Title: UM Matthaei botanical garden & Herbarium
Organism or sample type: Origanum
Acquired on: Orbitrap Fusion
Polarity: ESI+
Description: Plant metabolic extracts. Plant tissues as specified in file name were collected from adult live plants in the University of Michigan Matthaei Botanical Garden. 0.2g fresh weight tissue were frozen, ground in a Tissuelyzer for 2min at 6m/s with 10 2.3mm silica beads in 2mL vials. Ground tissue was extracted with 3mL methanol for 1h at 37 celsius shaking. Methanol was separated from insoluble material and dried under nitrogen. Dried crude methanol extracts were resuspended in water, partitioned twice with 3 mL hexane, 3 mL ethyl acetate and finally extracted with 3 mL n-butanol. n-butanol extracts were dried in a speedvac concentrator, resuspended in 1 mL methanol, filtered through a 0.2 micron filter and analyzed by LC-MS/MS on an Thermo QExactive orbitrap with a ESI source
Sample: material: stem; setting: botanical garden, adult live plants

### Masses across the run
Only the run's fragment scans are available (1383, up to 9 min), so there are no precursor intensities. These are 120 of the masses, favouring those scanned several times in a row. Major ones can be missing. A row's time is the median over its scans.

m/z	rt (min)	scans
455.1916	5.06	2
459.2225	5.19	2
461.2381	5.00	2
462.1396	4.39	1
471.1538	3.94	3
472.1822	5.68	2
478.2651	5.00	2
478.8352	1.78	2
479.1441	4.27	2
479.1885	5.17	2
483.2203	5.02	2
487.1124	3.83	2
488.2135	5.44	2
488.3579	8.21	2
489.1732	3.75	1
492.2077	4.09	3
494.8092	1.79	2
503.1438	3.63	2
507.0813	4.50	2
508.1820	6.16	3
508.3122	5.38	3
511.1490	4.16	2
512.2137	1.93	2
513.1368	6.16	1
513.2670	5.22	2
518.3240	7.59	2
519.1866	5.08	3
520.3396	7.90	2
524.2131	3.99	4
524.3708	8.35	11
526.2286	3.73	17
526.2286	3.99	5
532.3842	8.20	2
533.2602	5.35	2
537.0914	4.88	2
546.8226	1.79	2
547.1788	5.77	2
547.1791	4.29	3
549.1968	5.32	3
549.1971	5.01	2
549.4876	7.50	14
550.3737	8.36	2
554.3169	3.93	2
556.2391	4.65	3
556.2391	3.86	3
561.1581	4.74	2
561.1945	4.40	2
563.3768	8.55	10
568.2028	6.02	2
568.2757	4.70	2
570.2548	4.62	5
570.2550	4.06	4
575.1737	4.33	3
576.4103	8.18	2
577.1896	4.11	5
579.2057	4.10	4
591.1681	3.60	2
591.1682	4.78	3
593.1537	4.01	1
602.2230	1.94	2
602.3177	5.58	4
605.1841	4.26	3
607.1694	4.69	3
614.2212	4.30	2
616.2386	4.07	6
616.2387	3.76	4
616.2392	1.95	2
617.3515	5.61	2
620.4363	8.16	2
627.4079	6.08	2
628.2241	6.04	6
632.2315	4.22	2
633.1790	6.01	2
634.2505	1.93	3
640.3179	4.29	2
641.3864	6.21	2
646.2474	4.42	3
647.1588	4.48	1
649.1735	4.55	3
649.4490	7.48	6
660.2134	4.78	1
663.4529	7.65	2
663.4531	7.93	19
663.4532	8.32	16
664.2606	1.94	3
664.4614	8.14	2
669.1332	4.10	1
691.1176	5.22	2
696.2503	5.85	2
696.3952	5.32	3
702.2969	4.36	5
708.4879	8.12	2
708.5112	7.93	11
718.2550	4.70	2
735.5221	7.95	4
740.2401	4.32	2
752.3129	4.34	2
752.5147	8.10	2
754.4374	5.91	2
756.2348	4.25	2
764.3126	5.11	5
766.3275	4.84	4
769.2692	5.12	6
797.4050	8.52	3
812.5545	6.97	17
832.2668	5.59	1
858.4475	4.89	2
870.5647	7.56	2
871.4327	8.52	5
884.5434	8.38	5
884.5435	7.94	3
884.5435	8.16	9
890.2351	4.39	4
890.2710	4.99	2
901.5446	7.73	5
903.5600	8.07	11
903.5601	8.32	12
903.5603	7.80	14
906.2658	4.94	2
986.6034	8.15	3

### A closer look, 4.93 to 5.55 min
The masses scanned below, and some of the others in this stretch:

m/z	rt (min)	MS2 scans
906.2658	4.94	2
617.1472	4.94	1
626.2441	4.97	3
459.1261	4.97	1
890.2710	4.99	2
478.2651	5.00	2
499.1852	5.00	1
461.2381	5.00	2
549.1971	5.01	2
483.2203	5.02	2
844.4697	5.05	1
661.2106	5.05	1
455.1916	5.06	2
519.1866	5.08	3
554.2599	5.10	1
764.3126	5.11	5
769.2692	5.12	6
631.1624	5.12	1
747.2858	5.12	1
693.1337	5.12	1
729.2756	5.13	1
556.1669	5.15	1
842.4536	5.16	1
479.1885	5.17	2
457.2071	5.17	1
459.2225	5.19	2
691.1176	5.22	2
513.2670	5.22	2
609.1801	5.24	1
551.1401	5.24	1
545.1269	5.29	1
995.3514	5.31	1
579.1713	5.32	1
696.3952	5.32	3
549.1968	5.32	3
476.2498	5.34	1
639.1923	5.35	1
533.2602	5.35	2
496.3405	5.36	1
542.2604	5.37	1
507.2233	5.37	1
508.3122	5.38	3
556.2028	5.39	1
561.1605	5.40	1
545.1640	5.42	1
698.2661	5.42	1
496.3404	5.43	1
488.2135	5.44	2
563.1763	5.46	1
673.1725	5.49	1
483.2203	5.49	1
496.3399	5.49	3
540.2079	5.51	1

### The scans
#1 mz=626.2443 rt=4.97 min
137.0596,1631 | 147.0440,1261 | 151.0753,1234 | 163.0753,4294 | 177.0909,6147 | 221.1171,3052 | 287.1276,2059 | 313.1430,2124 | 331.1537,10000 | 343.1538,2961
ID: Ion C29H40NO14+, likely [M+NH4]+ of C29H36O14; structure open.
Chance of each structure for C29H36O14 [M+NH4]+: COc1cc(C2Oc3c(OC)cc(CCCO)cc3C2COC2OC(COC(=O)CC(=O)O)C(O)C(O)C2O)ccc1O (in silico) (0.19); other (0.81)
Peaks: 137.0596 = C8H9O2+; 147.0440 = C9H7O2+; 151.0753 = C9H11O2+; 163.0753 = C10H11O2+; 177.0909 = C11H13O2+; 221.1171 = C13H17O3+; 287.1276 = C17H19O4+; 313.1430 = C19H21O4+; 331.1537 = C19H23O5+; 343.1538 = C20H23O5+

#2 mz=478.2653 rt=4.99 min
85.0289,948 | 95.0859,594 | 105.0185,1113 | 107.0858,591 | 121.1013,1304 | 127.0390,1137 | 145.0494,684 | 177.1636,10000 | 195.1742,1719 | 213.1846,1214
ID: Ion C22H40NO10+, likely [M+NH4]+ of C22H36O10; structure open.
Peaks: 85.0289 = C4H5O2+; 95.0859 = C7H11+; 105.0185 = C3H5O4+; 107.0858 = C8H11+; 121.1013 = C9H13+; 127.0390 = C6H7O3+; 145.0494 = C6H9O4+; 177.1636 = C13H21+; 195.1742 = C13H23O+; 213.1846 = C13H25O2+

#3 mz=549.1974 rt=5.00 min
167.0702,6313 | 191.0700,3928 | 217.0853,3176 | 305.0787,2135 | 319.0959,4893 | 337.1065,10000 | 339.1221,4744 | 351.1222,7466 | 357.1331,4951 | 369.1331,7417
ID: [M+H]+ of C27H32O12; a weak lead is COc1cc(C2Oc3c(OC)cc(C=CC=O)cc3C2COC2OC(CO)C(O)C(O)C2O)cc(OC)c1O or something close to it.
Chance of each structure for C27H32O12 [M+H]+: COc1cc(C2Oc3c(OC)cc(C=CC=O)cc3C2COC2OC(CO)C(O)C(O)C2O)cc(OC)c1O (0.29); other (0.71)
Peaks: 167.0702 = C9H11O3+; 191.0700 = C11H11O3+; 337.1065 = C20H17O5+; 351.1222 = C21H19O5+ (C6H14O7 lost); 357.1331 = C20H21O6+ (C7H12O6 lost); 369.1331 = C21H21O6+ (C6H12O6 lost)

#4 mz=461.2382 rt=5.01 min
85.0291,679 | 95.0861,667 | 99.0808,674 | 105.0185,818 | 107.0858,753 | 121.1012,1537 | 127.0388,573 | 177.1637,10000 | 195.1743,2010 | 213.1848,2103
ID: Comes out with scan 2, and the two masses fit one molecule, C22H36O10, as [M+NH4]+ there and [M+H]+ here. So this ion is probably C22H37O10+.
Peaks: 85.0291 = C4H5O2+; 95.0861 = C7H11+; 99.0808 = C6H11O+; 105.0185 = C3H5O4+; 107.0858 = C8H11+; 121.1012 = C9H13+; 127.0388 = C6H7O3+; 177.1637 = C13H21+; 195.1743 = C13H23O+; 213.1848 = C13H25O2+

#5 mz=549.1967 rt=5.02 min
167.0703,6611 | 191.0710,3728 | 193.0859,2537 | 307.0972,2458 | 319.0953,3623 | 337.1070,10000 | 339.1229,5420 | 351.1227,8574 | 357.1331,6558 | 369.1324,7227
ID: [M+H]+ of C27H32O12; a weak lead is COc1cc(C2Oc3c(OC)cc(C=CC=O)cc3C2COC2OC(CO)C(O)C(O)C2O)cc(OC)c1O or something close to it.
Chance of each structure for C27H32O12 [M+H]+: COc1cc(C2Oc3c(OC)cc(C=CC=O)cc3C2COC2OC(CO)C(O)C(O)C2O)cc(OC)c1O (0.29); other (0.71)
Peaks: 167.0703 = C9H11O3+; 191.0710 = C11H11O3+; 193.0859 = C11H13O3+; 307.0972 = C19H15O4+; 337.1070 = C20H17O5+; 339.1229 = C20H19O5+; 351.1227 = C21H19O5+ (C6H14O7 lost); 357.1331 = C20H21O6+ (C7H12O6 lost)

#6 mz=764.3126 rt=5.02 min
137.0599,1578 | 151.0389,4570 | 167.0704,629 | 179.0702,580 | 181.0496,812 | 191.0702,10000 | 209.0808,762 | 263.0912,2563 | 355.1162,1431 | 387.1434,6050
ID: [M+NH4]+ of C37H46O16; a weak lead is COc1cc(C2OC(c3cc(OC)c(OC(CO)C(O)c4ccc(OC5OC(CO)C(O)C(O)C5O)c(OC)c4)c(OC)c3)C3COCC23)ccc1O or something close to it.
Peaks: 137.0599 = C8H9O2+; 151.0389 = C8H7O3+; 167.0704 = C9H11O3+; 179.0702 = C10H11O3+; 181.0496 = C9H9O4+; 191.0702 = C11H11O3+; 209.0808 = C11H13O4+; 263.0912 = C14H15O5+; 387.1434 = C21H23O7+

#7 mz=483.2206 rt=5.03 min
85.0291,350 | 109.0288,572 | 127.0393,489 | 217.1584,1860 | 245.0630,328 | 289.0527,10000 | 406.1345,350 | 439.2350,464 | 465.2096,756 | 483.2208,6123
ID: Comes out with scan 2, and together they fit one molecule, C22H36O10, as [M+NH4]+ there and [M+Na]+ here. Going by this scan only: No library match. Formula candidates: C22H36NaO10+, score 0.73. Top candidate: [M+Na]+ of C22H36O10. Under C22H36NaO10+: assigned product ions: 465.2096 C22H34NaO9+, 289.0527 C9H14NaO9+, 217.1584 C15H21O+, 127.0393 C6H7O3+, 109.0288 C6H5O2+.

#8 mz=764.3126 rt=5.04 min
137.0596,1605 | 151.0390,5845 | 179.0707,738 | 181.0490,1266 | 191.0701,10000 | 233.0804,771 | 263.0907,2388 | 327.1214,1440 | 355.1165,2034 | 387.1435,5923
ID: [M+NH4]+ of C37H46O16; a weak lead is COc1cc(C2OC(c3cc(OC)c(OC(CO)C(O)c4ccc(OC5OC(CO)C(O)C(O)C5O)c(OC)c4)c(OC)c3)C3COCC23)ccc1O or something close to it.
Peaks: 137.0596 = C8H9O2+; 151.0390 = C8H7O3+; 179.0707 = C10H11O3+; 191.0701 = C11H11O3+; 387.1435 = C21H23O7+

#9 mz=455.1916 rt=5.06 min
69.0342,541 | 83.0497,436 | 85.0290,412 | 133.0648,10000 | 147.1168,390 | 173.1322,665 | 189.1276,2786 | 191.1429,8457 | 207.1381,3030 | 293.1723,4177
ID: Ion formula probably C22H31O10+.
Peaks: 69.0342 = C4H5O+; 83.0497 = C5H7O+; 85.0290 = C4H5O2+; 133.0648 = C9H9O+; 173.1322 = C13H17+; 189.1276 = C13H17O+; 191.1429 = C13H19O+; 207.1381 = C13H19O2+

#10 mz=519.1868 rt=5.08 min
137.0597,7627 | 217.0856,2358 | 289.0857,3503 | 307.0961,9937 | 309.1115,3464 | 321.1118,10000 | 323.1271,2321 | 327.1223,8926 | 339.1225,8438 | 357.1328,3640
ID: The ion is C26H31O11+.
Peaks: 137.0597 = C8H9O2+; 217.0856 = C13H13O3+; 307.0961 = C19H15O4+; 321.1118 = C20H17O4+ (C6H14O7 lost); 327.1223 = C19H19O5+ (C7H12O6 lost); 339.1225 = C20H19O5+ (C6H12O6 lost); 357.1328 = C20H21O6+ (C6H10O5 lost)

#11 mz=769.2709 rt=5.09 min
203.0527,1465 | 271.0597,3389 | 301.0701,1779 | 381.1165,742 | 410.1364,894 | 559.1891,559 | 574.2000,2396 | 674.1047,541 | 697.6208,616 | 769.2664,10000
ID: Comes out with scan 6, and together they fit one molecule, C37H46O16, as [M+NH4]+ there and [M+Na]+ here. The ion is then C37H46NaO16+.
Peaks: 203.0527 = C6H12NaO6+; 301.0701 = C14H14NaO6+; 381.1165 = C16H22NaO9+; 769.2664 = precursor

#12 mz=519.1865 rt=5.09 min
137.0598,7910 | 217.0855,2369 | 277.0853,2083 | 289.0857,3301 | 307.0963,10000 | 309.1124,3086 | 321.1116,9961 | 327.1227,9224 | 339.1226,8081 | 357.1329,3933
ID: The ion is C26H31O11+.
Peaks: 137.0598 = C8H9O2+; 307.0963 = C19H15O4+; 309.1124 = C19H17O4+; 321.1116 = C20H17O4+ (C6H14O7 lost); 327.1227 = C19H19O5+ (C7H12O6 lost); 339.1226 = C20H19O5+ (C6H12O6 lost); 357.1329 = C20H21O6+ (C6H10O5 lost)

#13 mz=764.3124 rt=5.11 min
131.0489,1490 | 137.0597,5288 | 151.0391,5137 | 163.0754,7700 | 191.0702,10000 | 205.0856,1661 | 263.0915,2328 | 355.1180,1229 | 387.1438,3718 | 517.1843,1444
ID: Ion C37H50NO16+, likely [M+NH4]+ of C37H46O16; structure open.
Peaks: 131.0489 = C9H7O+; 137.0597 = C8H9O2+; 151.0391 = C8H7O3+; 163.0754 = C10H11O2+; 191.0702 = C11H11O3+; 205.0856 = C12H13O3+; 263.0915 = C14H15O5+; 355.1180 = C20H19O6+; 387.1438 = C21H23O7+

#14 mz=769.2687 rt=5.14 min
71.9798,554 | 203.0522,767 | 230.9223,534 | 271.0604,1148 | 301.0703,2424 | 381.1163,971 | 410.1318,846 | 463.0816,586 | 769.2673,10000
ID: Elutes with scan 6, and the two masses fit one molecule, C37H46O16, as [M+NH4]+ there and [M+Na]+ here. [M+Na]+ of C37H46O16; a weak lead is COc1cc(C2OC(c3cc(OC)c(OC(CO)C(O)c4ccc(OC5OC(CO)C(O)C(O)C5O)c(OC)c4)c(OC)c3)C3COCC23)ccc1O or something close to it. A better scan would help confirm this.
Peaks: 271.0604 = C15H11O5+; 381.1163 = C16H22NaO9+; 410.1318 = C30H18O2+•; 769.2673 = precursor

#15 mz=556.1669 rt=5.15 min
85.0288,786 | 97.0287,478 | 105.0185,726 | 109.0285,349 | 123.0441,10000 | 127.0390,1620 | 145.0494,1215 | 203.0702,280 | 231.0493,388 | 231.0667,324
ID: Ion C24H30NO14+, likely [M+NH4]+ of C24H26O14; structure open.
Peaks: 85.0288 = C4H5O2+; 97.0287 = C5H5O2+; 105.0185 = C3H5O4+; 123.0441 = C7H7O2+; 127.0390 = C6H7O3+; 145.0494 = C6H9O4+

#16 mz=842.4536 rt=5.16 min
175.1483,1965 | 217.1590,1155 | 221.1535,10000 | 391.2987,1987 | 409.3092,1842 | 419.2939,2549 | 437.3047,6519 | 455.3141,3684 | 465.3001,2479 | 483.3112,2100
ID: Ion C42H68NO16+, likely [M+NH4]+ of C42H64O16; structure open.
Peaks: 175.1483 = C13H19+; 217.1590 = C15H21O+; 221.1535 = C14H21O2+; 419.2939 = C29H39O2+; 437.3047 = C29H41O3+; 465.3001 = C30H41O4+; 483.3112 = C30H43O5+

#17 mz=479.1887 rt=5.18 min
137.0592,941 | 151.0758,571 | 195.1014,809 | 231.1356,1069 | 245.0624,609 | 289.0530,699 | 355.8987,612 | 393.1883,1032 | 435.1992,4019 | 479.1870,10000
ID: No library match. Formula: undetermined. Neutral losses: CO2 to 435.1992, C3H2O3 to 393.1883.

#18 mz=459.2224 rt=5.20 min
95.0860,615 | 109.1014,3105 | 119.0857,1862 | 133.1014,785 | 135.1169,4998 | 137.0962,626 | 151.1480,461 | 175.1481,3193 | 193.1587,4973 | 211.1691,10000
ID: [M+H]+ of C22H34O10; a weak lead is CC1=CC(=O)CC(C)(C)C1CCC(C)OC1OC(COC(=O)CC(=O)O)C(O)C(O)C1O or something close to it.
Peaks: 95.0860 = C7H11+; 109.1014 = C8H13+; 119.0857 = C9H11+; 133.1014 = C10H13+; 135.1169 = C10H15+; 137.0962 = C9H13O+; 151.1480 = C11H19+; 175.1481 = C13H19+; 193.1587 = C13H21O+; 211.1691 = C13H23O2+

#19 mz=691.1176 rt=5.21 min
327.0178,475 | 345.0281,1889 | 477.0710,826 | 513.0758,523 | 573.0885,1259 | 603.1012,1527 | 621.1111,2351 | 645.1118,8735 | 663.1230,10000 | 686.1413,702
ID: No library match. Formula candidates: C27H31O19S+, score 0.56; C30H28ClN2O15+, score 0.17. Top candidate: [M+H]+ of C27H30O19S. Under C27H31O19S+: assigned product ions: 663.1230 C26H31O18S+, 645.1118 C26H29O17S+, 573.0885 C26H21O15+, 477.0710 C18H21O13S+, 345.0281 C13H13O9S+, 327.0178 C13H11O8S+. Neutral losses: CO to 663.1230.

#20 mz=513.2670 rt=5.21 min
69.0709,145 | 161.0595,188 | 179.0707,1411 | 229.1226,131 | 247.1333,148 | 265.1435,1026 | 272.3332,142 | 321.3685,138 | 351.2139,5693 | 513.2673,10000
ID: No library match. Formula candidates: C24H42NaO10+, score 0.51. Top candidate: [M+Na]+ of C24H42O10. Under C24H42NaO10+: assigned ions: 351.2139 C18H32NaO5+, 265.1435 C15H21O4+, 179.0707 C10H11O3+. Neutral losses: C6H10O5 to 351.2139.

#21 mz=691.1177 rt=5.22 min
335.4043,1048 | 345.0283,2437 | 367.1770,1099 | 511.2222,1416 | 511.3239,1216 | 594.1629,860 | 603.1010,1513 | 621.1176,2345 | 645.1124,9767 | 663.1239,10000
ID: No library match. Formula: undetermined. Neutral losses: CO to 663.1239, CH2O2 to 645.1124.

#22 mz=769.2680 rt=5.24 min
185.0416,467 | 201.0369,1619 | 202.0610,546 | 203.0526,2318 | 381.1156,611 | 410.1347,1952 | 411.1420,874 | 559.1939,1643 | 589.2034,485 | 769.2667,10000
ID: This mass peaks at the same time as that of scan 6, and together they fit one molecule, C37H46O16, as [M+NH4]+ there and [M+Na]+ here. That would make the ion C37H46NaO16+.
Peaks: 201.0369 = C6H10NaO6+; 202.0610 = C10H11NaO3+•; 203.0526 = C6H12NaO6+; 381.1156 = C16H22NaO9+; 410.1347 = C21H23NaO7+•; 411.1420 = C21H24NaO7+; 559.1939 = C30H32NaO9+; 769.2667 = precursor

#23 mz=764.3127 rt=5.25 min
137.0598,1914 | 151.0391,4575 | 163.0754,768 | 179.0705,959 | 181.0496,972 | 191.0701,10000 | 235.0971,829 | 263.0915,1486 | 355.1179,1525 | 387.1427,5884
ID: [M+NH4]+ of C37H46O16; a weak lead is COc1cc(C2OC(c3cc(OC)c(OC(CO)C(O)c4ccc(OC5OC(CO)C(O)C(O)C5O)c(OC)c4)c(OC)c3)C3COCC23)ccc1O or something close to it.
Peaks: 137.0598 = C8H9O2+; 151.0391 = C8H7O3+; 163.0754 = C10H11O2+; 179.0705 = C10H11O3+; 181.0496 = C9H9O4+; 191.0701 = C11H11O3+; 235.0971 = C13H15O4+; 263.0915 = C14H15O5+; 355.1179 = C20H19O6+

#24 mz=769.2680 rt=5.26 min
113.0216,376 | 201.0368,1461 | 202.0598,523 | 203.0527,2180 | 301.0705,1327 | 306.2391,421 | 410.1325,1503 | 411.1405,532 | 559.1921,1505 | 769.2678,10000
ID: This mass peaks at the same time as that of scan 6, and the two masses fit one molecule, C37H46O16, as [M+NH4]+ there and [M+Na]+ here. The ion is then C37H46NaO16+.
Peaks: 113.0216 = C3H6NaO3+; 201.0368 = C6H10NaO6+; 202.0598 = C10H11NaO3+•; 203.0527 = C6H12NaO6+; 410.1325 = C30H18O2+•; 411.1405 = C30H19O2+; 769.2678 = precursor

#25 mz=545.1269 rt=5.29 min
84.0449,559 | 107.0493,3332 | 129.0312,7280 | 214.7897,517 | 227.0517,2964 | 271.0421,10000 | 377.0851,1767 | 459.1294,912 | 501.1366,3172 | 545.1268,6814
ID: Ion C24H26NaO13+, likely [M+Na]+ of C24H26O13; structure open.
Chance of each structure for C24H26O13 [M+Na]+: COc1cc(C(=O)OCc2ccc(OC3OC(COC(=O)CC(=O)O)C(O)C(O)C3O)cc2)ccc1O (in silico) (0.12); other (0.88)
Peaks: 107.0493 = C7H7O+; 129.0312 = C7H6NaO+; 271.0421 = C9H12NaO8+; 377.0851 = C16H18NaO9+ (C8H8O4 lost); 501.1366 = C23H26NaO11+ (CO2 lost); 545.1268 = precursor

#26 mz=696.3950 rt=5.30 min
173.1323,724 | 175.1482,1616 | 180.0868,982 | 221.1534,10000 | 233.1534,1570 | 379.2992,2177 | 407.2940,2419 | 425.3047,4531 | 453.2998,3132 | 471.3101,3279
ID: Ion C36H58NO12+, likely [M+NH4]+ of C36H54O12; structure open.
Peaks: 173.1323 = C13H17+; 175.1482 = C13H19+; 180.0868 = C6H14NO5+; 221.1534 = C14H21O2+; 233.1534 = C15H21O2+; 379.2992 = C27H39O+; 407.2940 = C28H39O2+; 425.3047 = C28H41O3+; 453.2998 = C29H41O4+; 471.3101 = C29H43O5+

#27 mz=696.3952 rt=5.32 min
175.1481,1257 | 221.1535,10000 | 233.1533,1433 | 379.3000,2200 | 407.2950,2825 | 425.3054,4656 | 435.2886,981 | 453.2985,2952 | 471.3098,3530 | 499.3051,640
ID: Ion C36H58NO12+, likely [M+NH4]+ of C36H54O12; structure open.
Peaks: 175.1481 = C13H19+; 221.1535 = C14H21O2+; 233.1533 = C15H21O2+; 379.3000 = C27H39O+; 407.2950 = C28H39O2+; 425.3054 = C28H41O3+; 471.3098 = C29H43O5+; 499.3051 = C30H43O6+ (C6H15NO6 lost)

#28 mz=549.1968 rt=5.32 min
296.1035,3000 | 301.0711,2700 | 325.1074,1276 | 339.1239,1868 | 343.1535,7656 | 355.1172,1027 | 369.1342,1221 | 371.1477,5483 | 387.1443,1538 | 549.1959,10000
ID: The ion is C27H33O12+.
Peaks: 301.0711 = C16H13O6+; 325.1074 = C19H17O5+; 339.1239 = C20H19O5+; 343.1535 = C20H23O5+; 355.1172 = C20H19O6+ (C7H14O6 lost); 369.1342 = C21H21O6+ (C6H12O6 lost); 387.1443 = C21H23O7+ (C6H10O5 lost); 549.1959 = precursor

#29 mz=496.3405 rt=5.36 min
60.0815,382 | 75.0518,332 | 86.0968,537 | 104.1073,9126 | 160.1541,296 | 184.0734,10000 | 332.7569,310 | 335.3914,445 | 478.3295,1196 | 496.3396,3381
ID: [M+H]+ of LPC 16:0, C24H50NO7P (rule-based lipid annotation).
Peaks: 86.0968 = C5H12N+; 104.1073 = C5H14NO+; 184.0734 = C5H15NO4P+; 478.3295 = C24H49NO6P+ (H2O lost); 496.3396 = precursor

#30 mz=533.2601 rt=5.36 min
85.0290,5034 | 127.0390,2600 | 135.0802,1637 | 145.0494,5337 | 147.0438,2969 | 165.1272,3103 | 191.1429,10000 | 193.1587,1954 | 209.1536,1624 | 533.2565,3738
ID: The ion is C25H41O12+.
Peaks: 85.0290 = C4H5O2+; 127.0390 = C6H7O3+; 135.0802 = C9H11O+; 145.0494 = C6H9O4+; 147.0438 = C9H7O2+; 165.1272 = C11H17O+; 191.1429 = C13H19O+; 193.1587 = C13H21O+; 209.1536 = C13H21O2+; 533.2565 = precursor

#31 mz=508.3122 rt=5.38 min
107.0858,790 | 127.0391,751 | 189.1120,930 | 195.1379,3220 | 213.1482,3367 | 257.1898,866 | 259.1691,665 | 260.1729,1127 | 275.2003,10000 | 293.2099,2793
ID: Ion C24H46NO10+, likely [M+NH4]+ of C24H42O10; structure open.
Peaks: 107.0858 = C8H11+; 127.0391 = C6H7O3+; 189.1120 = C9H17O4+; 195.1379 = C12H19O2+; 213.1482 = C12H21O3+; 257.1898 = C18H25O+; 259.1691 = C17H23O2+; 275.2003 = C18H27O2+

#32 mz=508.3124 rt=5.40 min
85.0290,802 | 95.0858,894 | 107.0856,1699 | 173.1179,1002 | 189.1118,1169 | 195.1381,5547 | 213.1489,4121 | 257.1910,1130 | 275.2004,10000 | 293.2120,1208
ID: Ion C24H46NO10+, likely [M+NH4]+ of C24H42O10; structure open.
Peaks: 85.0290 = C4H5O2+; 95.0858 = C7H11+; 107.0856 = C8H11+; 173.1179 = C9H17O3+; 189.1118 = C9H17O4+; 195.1381 = C12H19O2+; 213.1489 = C12H21O3+; 257.1910 = C18H25O+; 275.2004 = C18H27O2+

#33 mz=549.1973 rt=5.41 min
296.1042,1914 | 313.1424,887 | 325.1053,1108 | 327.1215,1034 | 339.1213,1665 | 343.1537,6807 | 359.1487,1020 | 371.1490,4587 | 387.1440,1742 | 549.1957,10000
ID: The ion is C27H33O12+.
Peaks: 296.1042 = C18H16O4+•; 343.1537 = C20H23O5+; 359.1487 = C20H23O6+ (C7H10O6 lost); 371.1490 = C21H23O6+ (C6H10O6 lost); 387.1440 = C21H23O7+ (C6H10O5 lost); 549.1957 = precursor

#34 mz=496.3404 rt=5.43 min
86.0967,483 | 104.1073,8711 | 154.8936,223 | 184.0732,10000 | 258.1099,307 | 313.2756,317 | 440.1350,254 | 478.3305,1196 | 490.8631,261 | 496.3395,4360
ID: lysophosphatidylcholine; LPC 16:0; C24H50NO7P; [M+H]+.
Peaks: 86.0967 = C5H12N+; 104.1073 = C5H14NO+; 184.0732 = C5H15NO4P+; 478.3305 = C24H49NO6P+ (H2O lost); 496.3395 = precursor

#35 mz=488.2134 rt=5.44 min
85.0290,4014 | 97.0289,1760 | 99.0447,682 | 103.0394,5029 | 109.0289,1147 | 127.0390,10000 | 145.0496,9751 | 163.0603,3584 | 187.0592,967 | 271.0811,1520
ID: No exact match. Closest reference: 2-(hydroxymethyl)-6-[[3,4,5-trihydroxy-6-(4-prop-2-enylphenoxy)oxan-2-yl]methoxy]oxane-3,4,5-triol, C=CCc1ccc(OC2OC(COC3OC(CO)C(O)C(O)C3O)C(O)C(O)C2O)cc1 ([M+NH4]+ 476.2126), shifted by +12.0000 (+C). Formula C22H30O11, [M+NH4]+. The link is tentative.
Peaks: 85.0290 = C4H5O2+; 97.0289 = C5H5O2+; 99.0447 = C5H7O2+; 103.0394 = C4H7O3+; 109.0289 = C6H5O2+; 127.0390 = C6H7O3+; 145.0496 = C6H9O4+; 163.0603 = C6H11O5+; 271.0811 = C12H15O7+

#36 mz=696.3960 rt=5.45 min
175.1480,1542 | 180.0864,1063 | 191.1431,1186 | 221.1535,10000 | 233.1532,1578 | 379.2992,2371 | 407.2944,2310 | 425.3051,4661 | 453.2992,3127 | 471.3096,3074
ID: Ion C36H58NO12+, likely [M+NH4]+ of C36H54O12; structure open.
Peaks: 175.1480 = C13H19+; 180.0864 = C6H14NO5+; 191.1431 = C13H19O+; 221.1535 = C14H21O2+; 379.2992 = C27H39O+; 407.2944 = C28H39O2+; 425.3051 = C28H41O3+; 453.2992 = C29H41O4+

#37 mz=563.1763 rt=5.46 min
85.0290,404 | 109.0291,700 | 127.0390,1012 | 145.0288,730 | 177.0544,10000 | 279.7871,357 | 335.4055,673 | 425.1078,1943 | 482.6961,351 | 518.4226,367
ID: Ion formula probably C27H31O13+.
Chance of each structure for C27H32O14 [M+H-H2O]+: COC(=O)C1=COC(OC2OC(CO)C(O)C(O)C2O)C2C(CO)=CC(OC(=O)C=Cc3ccc(O)c(OC)c3)C12 (0.16); COC(=O)C1=COC(OC2OC(COC(=O)C=Cc3ccc(O)c(OC)c3)C(O)C(O)C2O)C2C(CO)=CC(O)C12 (0.04); other (0.80)
Peaks: 85.0290 = C4H5O2+; 109.0291 = C6H5O2+; 127.0390 = C6H7O3+; 145.0288 = C9H5O2+; 177.0544 = C10H9O3+; 425.1078 = C19H21O11+ (C8H10O2 lost)

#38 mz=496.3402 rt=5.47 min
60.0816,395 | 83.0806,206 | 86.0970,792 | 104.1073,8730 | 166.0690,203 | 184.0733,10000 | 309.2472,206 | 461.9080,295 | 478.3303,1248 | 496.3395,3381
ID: [M+H]+ of LPC 16:0, C24H50NO7P (rule-based lipid annotation). The spectrum gives chain length, not branching or attachment site.
Peaks: 86.0970 = C5H12N+; 104.1073 = C5H14NO+; 184.0733 = C5H15NO4P+; 478.3303 = C24H49NO6P+ (H2O lost); 496.3395 = precursor

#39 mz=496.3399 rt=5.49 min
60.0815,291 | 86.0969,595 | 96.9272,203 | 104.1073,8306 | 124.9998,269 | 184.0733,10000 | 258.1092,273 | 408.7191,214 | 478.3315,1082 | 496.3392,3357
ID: Fragments are those of a lysophosphatidylcholine. Mass fits LPC 16:0, C24H50NO7P, as [M+H]+. The spectrum gives chain length, not branching or attachment site.
Peaks: 86.0969 = C5H12N+; 104.1073 = C5H14NO+; 184.0733 = C5H15NO4P+; 478.3315 = C24H49NO6P+ (H2O lost); 496.3392 = precursor

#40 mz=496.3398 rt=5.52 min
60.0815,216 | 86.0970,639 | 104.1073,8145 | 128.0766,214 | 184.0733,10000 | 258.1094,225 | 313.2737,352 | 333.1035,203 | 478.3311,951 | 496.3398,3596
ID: lysophosphatidylcholine; LPC 16:0; C24H50NO7P; [M+H]+.
Peaks: 86.0970 = C5H12N+; 104.1073 = C5H14NO+; 184.0733 = C5H15NO4P+; 478.3311 = C24H49NO6P+ (H2O lost); 496.3398 = precursor

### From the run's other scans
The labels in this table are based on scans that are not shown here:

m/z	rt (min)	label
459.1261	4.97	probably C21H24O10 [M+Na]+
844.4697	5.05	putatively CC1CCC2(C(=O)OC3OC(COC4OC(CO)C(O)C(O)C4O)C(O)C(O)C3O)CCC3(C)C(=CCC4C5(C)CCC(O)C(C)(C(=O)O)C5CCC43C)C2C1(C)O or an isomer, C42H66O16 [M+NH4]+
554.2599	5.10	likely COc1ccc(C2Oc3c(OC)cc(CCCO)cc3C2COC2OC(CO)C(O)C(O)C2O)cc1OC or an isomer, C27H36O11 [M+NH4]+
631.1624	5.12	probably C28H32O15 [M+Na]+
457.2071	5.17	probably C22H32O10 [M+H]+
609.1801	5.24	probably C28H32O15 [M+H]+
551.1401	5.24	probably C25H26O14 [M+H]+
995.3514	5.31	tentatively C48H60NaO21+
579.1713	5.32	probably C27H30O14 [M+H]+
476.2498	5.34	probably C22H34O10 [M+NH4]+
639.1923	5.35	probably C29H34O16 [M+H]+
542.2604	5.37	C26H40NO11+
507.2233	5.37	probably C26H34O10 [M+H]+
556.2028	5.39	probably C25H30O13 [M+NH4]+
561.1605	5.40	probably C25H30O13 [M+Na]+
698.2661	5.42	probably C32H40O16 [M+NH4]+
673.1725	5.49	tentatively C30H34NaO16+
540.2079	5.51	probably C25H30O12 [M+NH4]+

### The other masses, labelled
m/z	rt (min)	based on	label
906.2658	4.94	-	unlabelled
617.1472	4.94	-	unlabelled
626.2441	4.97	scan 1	probably C29H36O14 [M+NH4]+
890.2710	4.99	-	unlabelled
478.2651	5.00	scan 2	probably C22H36O10 [M+NH4]+
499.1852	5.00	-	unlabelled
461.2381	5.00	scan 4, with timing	probably [M+H]+ of the molecule that gives 478.2651 (C22H36O10)
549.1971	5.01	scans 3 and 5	tentatively COc1cc(C2Oc3c(OC)cc(C=CC=O)cc3C2COC2OC(CO)C(O)C(O)C2O)cc(OC)c1O or an isomer, C27H32O12 [M+H]+
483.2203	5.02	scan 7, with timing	probably [M+Na]+ of the molecule that gives 478.2651 (C22H36O10)
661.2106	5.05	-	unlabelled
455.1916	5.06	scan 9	tentatively C22H31O10+
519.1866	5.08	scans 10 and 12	C26H31O11+
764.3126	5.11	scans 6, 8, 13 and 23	tentatively COc1cc(C2OC(c3cc(OC)c(OC(CO)C(O)c4ccc(OC5OC(CO)C(O)C(O)C5O)c(OC)c4)c(OC)c3)C3COCC23)ccc1O or an isomer, C37H46O16 [M+NH4]+
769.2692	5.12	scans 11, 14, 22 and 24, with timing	probably [M+Na]+ of the molecule that gives 764.3126 (C37H46O16)
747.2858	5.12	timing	probably [M+H]+ of the molecule that gives 764.3126 (C37H46O16)
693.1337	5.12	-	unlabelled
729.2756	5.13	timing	probably [M+H-H2O]+ of the molecule that gives 764.3126 (C37H46O16)
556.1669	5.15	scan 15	probably C24H26O14 [M+NH4]+
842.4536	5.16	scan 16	probably C42H64O16 [M+NH4]+
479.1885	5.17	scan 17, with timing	probably [M+Na]+ of the molecule that gives 457.2071 (C22H32O10)
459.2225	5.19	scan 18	tentatively CC1=CC(=O)CC(C)(C)C1CCC(C)OC1OC(COC(=O)CC(=O)O)C(O)C(O)C1O or an isomer, C22H34O10 [M+H]+
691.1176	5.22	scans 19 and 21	unlabelled
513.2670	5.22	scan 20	unlabelled
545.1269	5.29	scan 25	probably C24H26O13 [M+Na]+
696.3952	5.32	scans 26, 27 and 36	probably C36H54O12 [M+NH4]+
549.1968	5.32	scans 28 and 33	C27H33O12+
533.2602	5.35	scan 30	C25H41O12+
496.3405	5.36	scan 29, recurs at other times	LPC 16:0, C24H50NO7P [M+H]+ (perhaps background, or a peak's tail)
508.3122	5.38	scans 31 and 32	probably C24H42O10 [M+NH4]+
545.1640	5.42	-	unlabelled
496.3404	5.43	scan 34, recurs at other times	LPC 16:0, C24H50NO7P [M+H]+ (perhaps background, or a peak's tail)
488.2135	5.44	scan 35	probably C22H30O11 [M+NH4]+
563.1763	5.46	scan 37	tentatively C27H31O13+
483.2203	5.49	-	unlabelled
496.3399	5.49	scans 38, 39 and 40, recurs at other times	LPC 16:0, C24H50NO7P [M+H]+ (perhaps background, or a peak's tail)

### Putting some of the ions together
- At 5.00 min, 3 masses probably come from one molecule, C22H36O10: 478.2651 [M+NH4]+, 461.2381 [M+H]+ and 483.2203 [M+Na]+.
- At 5.11 min, 4 masses probably come from one molecule, tentatively COc1cc(C2OC(c3cc(OC)c(OC(CO)C(O)c4ccc(OC5OC(CO)C(O)C(O)C5O)c(OC)c4)c(OC)c3)C3COCC23)ccc1O or an isomer (C37H46O16): 764.3126 [M+NH4]+, 747.2858 [M+H]+, 769.2692 [M+Na]+ and 729.2756 [M+H-H2O]+.
- At 5.17 min, 2 masses probably come from one molecule, C22H32O10: 457.2071 [M+H]+ and 479.1885 [M+Na]+.